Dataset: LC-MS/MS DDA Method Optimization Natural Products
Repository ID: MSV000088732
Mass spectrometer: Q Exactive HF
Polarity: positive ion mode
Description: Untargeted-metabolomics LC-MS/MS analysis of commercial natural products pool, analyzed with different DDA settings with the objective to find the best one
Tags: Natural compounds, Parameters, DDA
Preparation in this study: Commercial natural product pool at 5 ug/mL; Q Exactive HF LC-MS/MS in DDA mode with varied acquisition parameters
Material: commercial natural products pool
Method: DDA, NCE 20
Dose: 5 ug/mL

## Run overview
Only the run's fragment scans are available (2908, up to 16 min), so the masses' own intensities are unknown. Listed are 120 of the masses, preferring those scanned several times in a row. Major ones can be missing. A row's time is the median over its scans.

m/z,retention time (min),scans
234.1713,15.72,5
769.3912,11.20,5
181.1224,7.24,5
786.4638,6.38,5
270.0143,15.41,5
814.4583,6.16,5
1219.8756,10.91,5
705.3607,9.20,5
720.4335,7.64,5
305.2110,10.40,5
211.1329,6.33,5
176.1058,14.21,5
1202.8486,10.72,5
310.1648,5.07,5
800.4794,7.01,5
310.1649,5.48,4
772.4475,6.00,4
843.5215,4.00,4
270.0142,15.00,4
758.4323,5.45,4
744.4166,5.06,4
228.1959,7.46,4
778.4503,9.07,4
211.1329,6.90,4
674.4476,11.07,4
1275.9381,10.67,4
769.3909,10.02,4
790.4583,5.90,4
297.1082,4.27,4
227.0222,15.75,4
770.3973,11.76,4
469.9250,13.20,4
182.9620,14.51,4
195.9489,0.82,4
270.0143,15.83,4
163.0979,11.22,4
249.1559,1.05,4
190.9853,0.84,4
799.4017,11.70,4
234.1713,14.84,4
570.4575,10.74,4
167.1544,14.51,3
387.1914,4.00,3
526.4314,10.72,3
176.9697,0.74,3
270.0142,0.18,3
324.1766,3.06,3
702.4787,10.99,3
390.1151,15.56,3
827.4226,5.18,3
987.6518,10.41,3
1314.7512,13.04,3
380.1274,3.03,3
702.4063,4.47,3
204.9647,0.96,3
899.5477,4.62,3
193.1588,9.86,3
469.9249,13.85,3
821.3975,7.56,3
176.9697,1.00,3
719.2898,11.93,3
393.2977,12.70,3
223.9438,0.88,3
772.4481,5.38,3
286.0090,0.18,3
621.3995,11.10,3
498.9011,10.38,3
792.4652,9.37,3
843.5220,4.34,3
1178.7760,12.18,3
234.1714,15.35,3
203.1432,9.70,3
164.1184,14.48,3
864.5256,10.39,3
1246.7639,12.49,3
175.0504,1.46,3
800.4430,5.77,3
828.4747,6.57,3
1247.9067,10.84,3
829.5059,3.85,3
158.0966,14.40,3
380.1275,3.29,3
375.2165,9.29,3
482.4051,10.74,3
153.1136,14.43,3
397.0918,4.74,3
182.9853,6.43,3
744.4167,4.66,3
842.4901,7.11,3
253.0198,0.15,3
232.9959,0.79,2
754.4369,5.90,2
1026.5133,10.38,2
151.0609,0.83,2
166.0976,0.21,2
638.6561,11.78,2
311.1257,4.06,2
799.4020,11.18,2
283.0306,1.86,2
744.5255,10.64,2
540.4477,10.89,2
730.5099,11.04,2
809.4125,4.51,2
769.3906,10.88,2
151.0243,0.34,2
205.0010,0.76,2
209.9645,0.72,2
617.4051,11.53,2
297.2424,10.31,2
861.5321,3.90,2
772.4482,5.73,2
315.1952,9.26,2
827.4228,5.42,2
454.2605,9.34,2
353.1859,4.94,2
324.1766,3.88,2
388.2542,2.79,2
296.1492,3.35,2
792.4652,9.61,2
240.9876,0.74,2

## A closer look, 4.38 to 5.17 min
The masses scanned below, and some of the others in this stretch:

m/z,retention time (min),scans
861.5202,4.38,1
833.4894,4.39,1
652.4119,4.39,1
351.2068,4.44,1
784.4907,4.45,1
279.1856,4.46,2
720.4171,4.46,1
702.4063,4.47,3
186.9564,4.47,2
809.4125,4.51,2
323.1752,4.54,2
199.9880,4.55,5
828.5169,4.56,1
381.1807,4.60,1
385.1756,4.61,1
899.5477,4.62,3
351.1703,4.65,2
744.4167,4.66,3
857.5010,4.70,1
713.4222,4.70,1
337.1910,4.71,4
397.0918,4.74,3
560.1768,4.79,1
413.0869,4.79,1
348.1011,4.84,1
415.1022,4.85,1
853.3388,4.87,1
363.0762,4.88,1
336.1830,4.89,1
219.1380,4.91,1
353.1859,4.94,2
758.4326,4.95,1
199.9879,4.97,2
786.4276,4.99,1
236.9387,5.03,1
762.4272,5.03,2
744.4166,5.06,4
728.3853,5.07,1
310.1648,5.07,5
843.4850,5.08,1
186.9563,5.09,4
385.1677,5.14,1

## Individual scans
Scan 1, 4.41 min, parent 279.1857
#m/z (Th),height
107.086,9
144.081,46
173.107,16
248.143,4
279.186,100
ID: Likely formula C19H22N2 ([M+H]+, ion C19H23N2+). Confidence 0.90.
Fragment ions:
  279.186 = precursor
  248.143 = C18H18N+ (CH5N lost)
  173.107 = C11H13N2+
  144.081 = C10H10N+
  107.086 = C8H11+
Structure candidates for C19H22N2 [M+H]+, most likely first:
  CCC1=CC2CC3c4[nH]c5ccccc5c4CCN(C2)C13, p=33%
  CCC12C=CC3C(C1)c1[nH]c4ccccc4c1CCN3C2, p=6%
  CC1=CCC2C(C1)CN1CCc3c([nH]c4ccccc34)C21, p=5%
  CCC1=CC2CCC1N1CCc3c([nH]c4ccccc34)C21 (in silico), p=3%
  none of these, p=53%

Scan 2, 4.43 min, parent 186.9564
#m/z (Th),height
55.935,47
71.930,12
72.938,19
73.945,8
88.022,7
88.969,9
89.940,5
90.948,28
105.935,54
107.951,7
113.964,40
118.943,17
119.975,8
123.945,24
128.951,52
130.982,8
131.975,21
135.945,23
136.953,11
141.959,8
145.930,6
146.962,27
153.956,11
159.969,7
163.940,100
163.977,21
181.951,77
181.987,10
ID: Reads as inorganic or metal-containing ion. Confidence 0.80.

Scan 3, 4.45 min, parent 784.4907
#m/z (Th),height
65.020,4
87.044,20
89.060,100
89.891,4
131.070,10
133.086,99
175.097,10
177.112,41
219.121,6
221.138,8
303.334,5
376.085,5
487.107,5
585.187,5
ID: Likely HO-PEG17-OH, OCCOCCOCCOCCOCCOCCOCCOCCOCCOCCOCCOCCOCCOCCOCCOCCOCCO (C34H70O18, [M+NH4]+). Confidence 0.87. Likely class: Organooxygen compounds.
Fragment ions:
  221.138 = C10H21O5+ (piece *CCOCCOCCOCCOCCO)
  177.112 = C8H17O4+ (piece *CCOCCOCCOCCO)
  175.097 = C8H15O4+
  133.086 = C6H13O3+ (piece *CCOCCOCCO)
  131.070 = C6H11O3+
  89.060 = C4H9O2+ (piece *CCOCCO)
  87.044 = C4H7O2+
Structure candidates for C34H70O18 [M+NH4]+, most likely first:
  HO-PEG17-OH, OCCOCCOCCOCCOCCOCCOCCOCCOCCOCCOCCOCCOCCOCCOCCOCCOCCO, p=87%
  none of these, p=13%

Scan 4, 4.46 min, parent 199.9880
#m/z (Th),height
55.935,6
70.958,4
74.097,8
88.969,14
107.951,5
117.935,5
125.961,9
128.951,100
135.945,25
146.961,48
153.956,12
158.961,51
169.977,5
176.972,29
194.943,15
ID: Reads as inorganic or metal-containing ion. Confidence 0.80.

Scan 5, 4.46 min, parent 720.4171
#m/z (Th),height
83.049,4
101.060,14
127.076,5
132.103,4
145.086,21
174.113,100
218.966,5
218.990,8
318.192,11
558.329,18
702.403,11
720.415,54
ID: Likely formula C35H61NO14 ([M+H]+, ion C35H62NO14+). Confidence 0.91.
Fragment ions:
  720.415 = precursor
  558.329 = C28H48NO10+
  318.192 = C15H28NO6+
  174.113 = C8H16NO3+
  145.086 = C7H13O3+
  132.103 = C6H14NO2+
  127.076 = C7H11O2+
  101.060 = C5H9O2+
  83.049 = C5H7O+

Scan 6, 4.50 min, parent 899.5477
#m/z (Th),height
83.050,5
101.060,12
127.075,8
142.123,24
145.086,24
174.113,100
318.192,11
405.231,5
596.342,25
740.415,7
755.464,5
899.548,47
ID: Likely formula C46H78N2O15 ([M+H]+, ion C46H79N2O15+). Confidence 0.98. Likely class: Organooxygen compounds.
Fragment ions:
  899.548 = precursor
  596.342 = C31H50NO10+
  318.192 = C15H28NO6+
  174.113 = C8H16NO3+
  145.086 = C7H13O3+
  142.123 = C8H16NO+
  127.075 = C7H11O2+
  101.060 = C5H9O2+
  83.050 = C5H7O+
Structure candidates for C46H78N2O15 [M+H]+, most likely first:
  Spiramycin III, CCC(=O)OC1CC(=O)OC(C)CC=CC=CC(OC2CCC(N(C)C)C(C)O2)C(C)CC(CC=O)C(OC2OC(C)C(OC3CC(C)(O)C(O)C(C)O3)C(N(C)C)C2O)C1OC, p=47%
  CCC(=O)OC1CC(=O)OC(C)CC=CC=CC(OC2CCC(N(C)C)C(C)O2)C(C)CC(OC=O)C(OC2OC(C)C(OC3CC(C)(O)C(O)C(C)O3)C(N(C)C)C2O)C1CC, p=9%
  COC1C(OC(C)=O)CC(=O)OC(C)CC=CC=CC(OC2CCC(N(C)C)C(C)O2)C(C)CC(CC=O)C1OC1OC(C)C(OC2CC(C)(OC)C(O)C(C)O2)C(N(C)C)C1O (in silico), p=4%
  CCC(=O)OC1C(OC2C(CC=O)CC(C)C(OC3CCC(N(C)C)C(C)O3)C=CC=CCC(C)OC(=O)CC(O)C2OC)OC(C)C(OC2CC(C)(O)C(O)C(C)O2)C1N(C)C, p=3%
  none of these, p=37%

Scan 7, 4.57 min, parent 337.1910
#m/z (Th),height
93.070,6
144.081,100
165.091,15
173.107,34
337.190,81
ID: The ion is C21H25N2O2+. Confidence 1.00. Likely class: Ibogan-type alkaloids.
Fragment ions:
  337.190 = precursor
  173.107 = C11H13N2+
  165.091 = C10H13O2+
  144.081 = C10H10N+
  93.070 = C7H9+

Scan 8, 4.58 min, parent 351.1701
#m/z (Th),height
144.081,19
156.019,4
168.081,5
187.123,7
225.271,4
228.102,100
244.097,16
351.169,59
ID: Likely formula C21H22N2O3 ([M+H]+, ion C21H23N2O3+). Confidence 0.70.
Fragment ions:
  351.169 = precursor
  244.097 = C14H14NO3+
  228.102 = C14H14NO2+
  187.123 = C12H15N2+
  168.081 = C12H10N+
  144.081 = C10H10N+
Structure candidates, most likely first:
  Mitraphylline, COC(=O)C1=COC(C)C2CN3CCC4(C(=O)Nc5ccccc54)C3CC12 as [M+H-H2O]+, p=11%
  CCC12C=CC(=O)N3CCC4(C(=C(C(=O)OC)C1)Nc1ccccc14)C32 as [M+H]+, p=4%
  none of these, p=85%

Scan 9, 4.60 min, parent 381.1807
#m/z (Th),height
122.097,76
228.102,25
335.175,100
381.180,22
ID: Likely formula C22H24N2O4 ([M+H]+, ion C22H25N2O4+). Confidence 0.83.
Fragment ions:
  381.180 = precursor
  335.175 = C21H23N2O2+ (CH2O2 lost)
  228.102 = C14H14NO2+
  122.097 = C8H12N+

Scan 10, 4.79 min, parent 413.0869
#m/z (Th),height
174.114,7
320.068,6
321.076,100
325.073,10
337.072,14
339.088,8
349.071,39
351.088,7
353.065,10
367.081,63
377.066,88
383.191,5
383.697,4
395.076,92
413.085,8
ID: The ion is C21H17O9+. Confidence 1.00.
Fragment ions:
  413.085 = precursor
  395.076 = C21H15O8+ (H2O lost)
  377.066 = C21H13O7+ (2 H2O lost)
  367.081 = C20H15O7+ (CH2O2 lost)
  353.065 = C19H13O7+ (C2H4O2 lost)
  349.071 = C20H13O6+ (CH2O2 + H2O lost)
  337.072 = C19H13O6+ (C2H4O3 lost)
  321.076 = C19H13O5+ (C2H4O4 lost)

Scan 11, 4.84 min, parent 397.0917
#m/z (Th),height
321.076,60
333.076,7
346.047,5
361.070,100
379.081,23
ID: The ion is C21H17O8+. Confidence 1.00. Likely class: Naphthacenes.
Fragment ions:
  379.081 = C21H15O7+ (H2O lost)
  361.070 = C21H13O6+ (2 H2O lost)
  333.076 = C20H13O5+ (CH2O2 + H2O lost)
  321.076 = C19H13O5+ (C2H4O3 lost)

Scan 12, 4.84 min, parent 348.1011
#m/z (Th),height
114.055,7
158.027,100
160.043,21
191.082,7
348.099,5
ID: Likely formula C16H17N3O4S ([M+H]+, ion C16H18N3O4S+). Confidence 0.98. Likely class: Lactams.
Fragment ions:
  348.099 = precursor
  191.082 = C10H11N2O2+
  160.043 = C6H10NO2S+
  158.027 = C6H8NO2S+
  114.055 = C5H8NO2+

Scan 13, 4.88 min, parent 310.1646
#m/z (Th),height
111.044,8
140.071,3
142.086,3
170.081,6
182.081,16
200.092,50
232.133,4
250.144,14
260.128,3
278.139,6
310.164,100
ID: The ion is C16H24NO5+. Confidence 0.99. Likely class: Carboxylic acids and derivatives.
Fragment ions:
  310.164 = precursor
  278.139 = C15H20NO4+ (CH4O lost)
  260.128 = C15H18NO3+
  250.144 = C14H20NO3+ (C2H4O2 lost)
  232.133 = C14H18NO2+ (C2H6O3 lost)
  200.092 = C9H14NO4+
  182.081 = C9H12NO3+
  170.081 = C8H12NO3+
  142.086 = C7H12NO2+
  140.071 = C7H10NO2+
  111.044 = C6H7O2+

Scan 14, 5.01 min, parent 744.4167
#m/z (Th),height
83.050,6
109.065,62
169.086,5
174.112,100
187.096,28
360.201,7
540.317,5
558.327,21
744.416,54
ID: Likely formula C37H61NO14 ([M+H]+, ion C37H62NO14+). Confidence 0.98. Likely class: Organooxygen compounds.
Fragment ions:
  744.416 = precursor
  558.327 = C28H48NO10+
  540.317 = C28H46NO9+
  360.201 = C17H30NO7+
  187.096 = C9H15O4+
  174.112 = C8H16NO3+
  169.086 = C9H13O3+
  109.065 = C7H9O+
  83.050 = C5H7O+

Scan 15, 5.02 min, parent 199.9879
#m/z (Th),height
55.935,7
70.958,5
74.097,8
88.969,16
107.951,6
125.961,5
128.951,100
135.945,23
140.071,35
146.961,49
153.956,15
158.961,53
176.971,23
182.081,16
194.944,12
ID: Reads as inorganic or metal-containing ion. Confidence 0.80.

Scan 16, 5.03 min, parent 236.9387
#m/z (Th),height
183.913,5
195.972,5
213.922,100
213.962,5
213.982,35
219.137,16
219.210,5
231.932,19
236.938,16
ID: Reads as inorganic or metal-containing ion. Confidence 0.65.

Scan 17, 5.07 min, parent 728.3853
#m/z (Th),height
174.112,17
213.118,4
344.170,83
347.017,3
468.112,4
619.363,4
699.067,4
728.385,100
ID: Likely formula C36H57NO14 ([M+H]+, ion C36H58NO14+). Confidence 0.85. Likely class: Organooxygen compounds. A better scan would help confirm this.
Fragment ions:
  728.385 = precursor
  344.170 = C16H26NO7+
  174.112 = C8H16NO3+

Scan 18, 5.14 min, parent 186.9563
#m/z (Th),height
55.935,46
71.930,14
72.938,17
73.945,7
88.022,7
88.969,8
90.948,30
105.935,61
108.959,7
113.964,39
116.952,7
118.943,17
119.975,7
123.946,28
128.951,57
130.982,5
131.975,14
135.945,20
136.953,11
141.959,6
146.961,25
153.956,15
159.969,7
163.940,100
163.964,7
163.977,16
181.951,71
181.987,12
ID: Reads as inorganic or metal-containing ion. Confidence 0.80.

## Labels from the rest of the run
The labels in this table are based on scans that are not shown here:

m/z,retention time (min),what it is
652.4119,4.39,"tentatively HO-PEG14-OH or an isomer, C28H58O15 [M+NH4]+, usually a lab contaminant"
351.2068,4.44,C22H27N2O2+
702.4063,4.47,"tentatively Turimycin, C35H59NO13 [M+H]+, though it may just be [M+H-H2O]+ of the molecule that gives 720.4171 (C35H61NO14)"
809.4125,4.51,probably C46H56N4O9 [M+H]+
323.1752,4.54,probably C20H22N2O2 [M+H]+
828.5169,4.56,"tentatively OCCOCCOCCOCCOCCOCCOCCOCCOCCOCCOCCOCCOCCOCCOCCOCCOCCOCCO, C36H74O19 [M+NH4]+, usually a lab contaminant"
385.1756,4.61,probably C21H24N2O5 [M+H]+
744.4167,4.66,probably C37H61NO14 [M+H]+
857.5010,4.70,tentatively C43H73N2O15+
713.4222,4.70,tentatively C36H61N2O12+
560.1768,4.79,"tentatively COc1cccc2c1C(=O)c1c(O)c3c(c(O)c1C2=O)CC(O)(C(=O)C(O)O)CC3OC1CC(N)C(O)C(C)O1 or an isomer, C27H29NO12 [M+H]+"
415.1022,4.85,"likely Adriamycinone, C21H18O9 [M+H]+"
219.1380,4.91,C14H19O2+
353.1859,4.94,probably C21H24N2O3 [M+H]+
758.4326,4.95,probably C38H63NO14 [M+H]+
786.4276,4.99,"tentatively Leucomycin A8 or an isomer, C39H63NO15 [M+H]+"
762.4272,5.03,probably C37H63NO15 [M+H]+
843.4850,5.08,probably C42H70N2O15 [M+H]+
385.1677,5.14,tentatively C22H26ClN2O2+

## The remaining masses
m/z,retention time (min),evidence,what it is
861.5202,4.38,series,"likely an ethoxylated polymer, one of a series with steps of C2H4O"
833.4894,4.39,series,"likely an ethoxylated polymer, one of a series with steps of C2H4O"
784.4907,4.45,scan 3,"likely HO-PEG17-OH, C34H70O18 [M+NH4]+, usually a lab contaminant"
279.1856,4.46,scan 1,probably C19H22N2 [M+H]+
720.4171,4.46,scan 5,probably C35H61NO14 [M+H]+
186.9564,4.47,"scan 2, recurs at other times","probably an inorganic or metal-containing ion (perhaps background, or a peak's tail)"
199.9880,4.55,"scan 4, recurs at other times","probably an inorganic or metal-containing ion (perhaps background, or a peak's tail)"
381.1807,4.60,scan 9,probably C22H24N2O4 [M+H]+
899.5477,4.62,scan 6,probably C46H78N2O15 [M+H]+
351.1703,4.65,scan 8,probably C21H22N2O3 [M+H]+
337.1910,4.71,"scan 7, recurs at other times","C21H25N2O2+ (perhaps background, or a peak's tail)"
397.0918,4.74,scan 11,C21H17O8+
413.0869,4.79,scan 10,C21H17O9+
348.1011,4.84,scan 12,probably C16H17N3O4S [M+H]+
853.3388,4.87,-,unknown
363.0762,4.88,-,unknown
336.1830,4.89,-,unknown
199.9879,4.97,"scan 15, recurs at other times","probably an inorganic or metal-containing ion (perhaps background, or a peak's tail)"
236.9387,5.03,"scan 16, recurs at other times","probably an inorganic or metal-containing ion (perhaps background, or a peak's tail)"
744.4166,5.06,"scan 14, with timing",probably [M+H-H2O]+ of the molecule that gives 762.4272 (C37H63NO15)
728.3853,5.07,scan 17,probably C36H57NO14 [M+H]+
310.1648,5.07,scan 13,C16H24NO5+
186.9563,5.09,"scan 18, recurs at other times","probably an inorganic or metal-containing ion (perhaps background, or a peak's tail)"

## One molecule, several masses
- At 5.03 min, 2 masses probably come from one molecule, C37H63NO15: 762.4272 [M+H]+ and 744.4166 [M+H-H2O]+.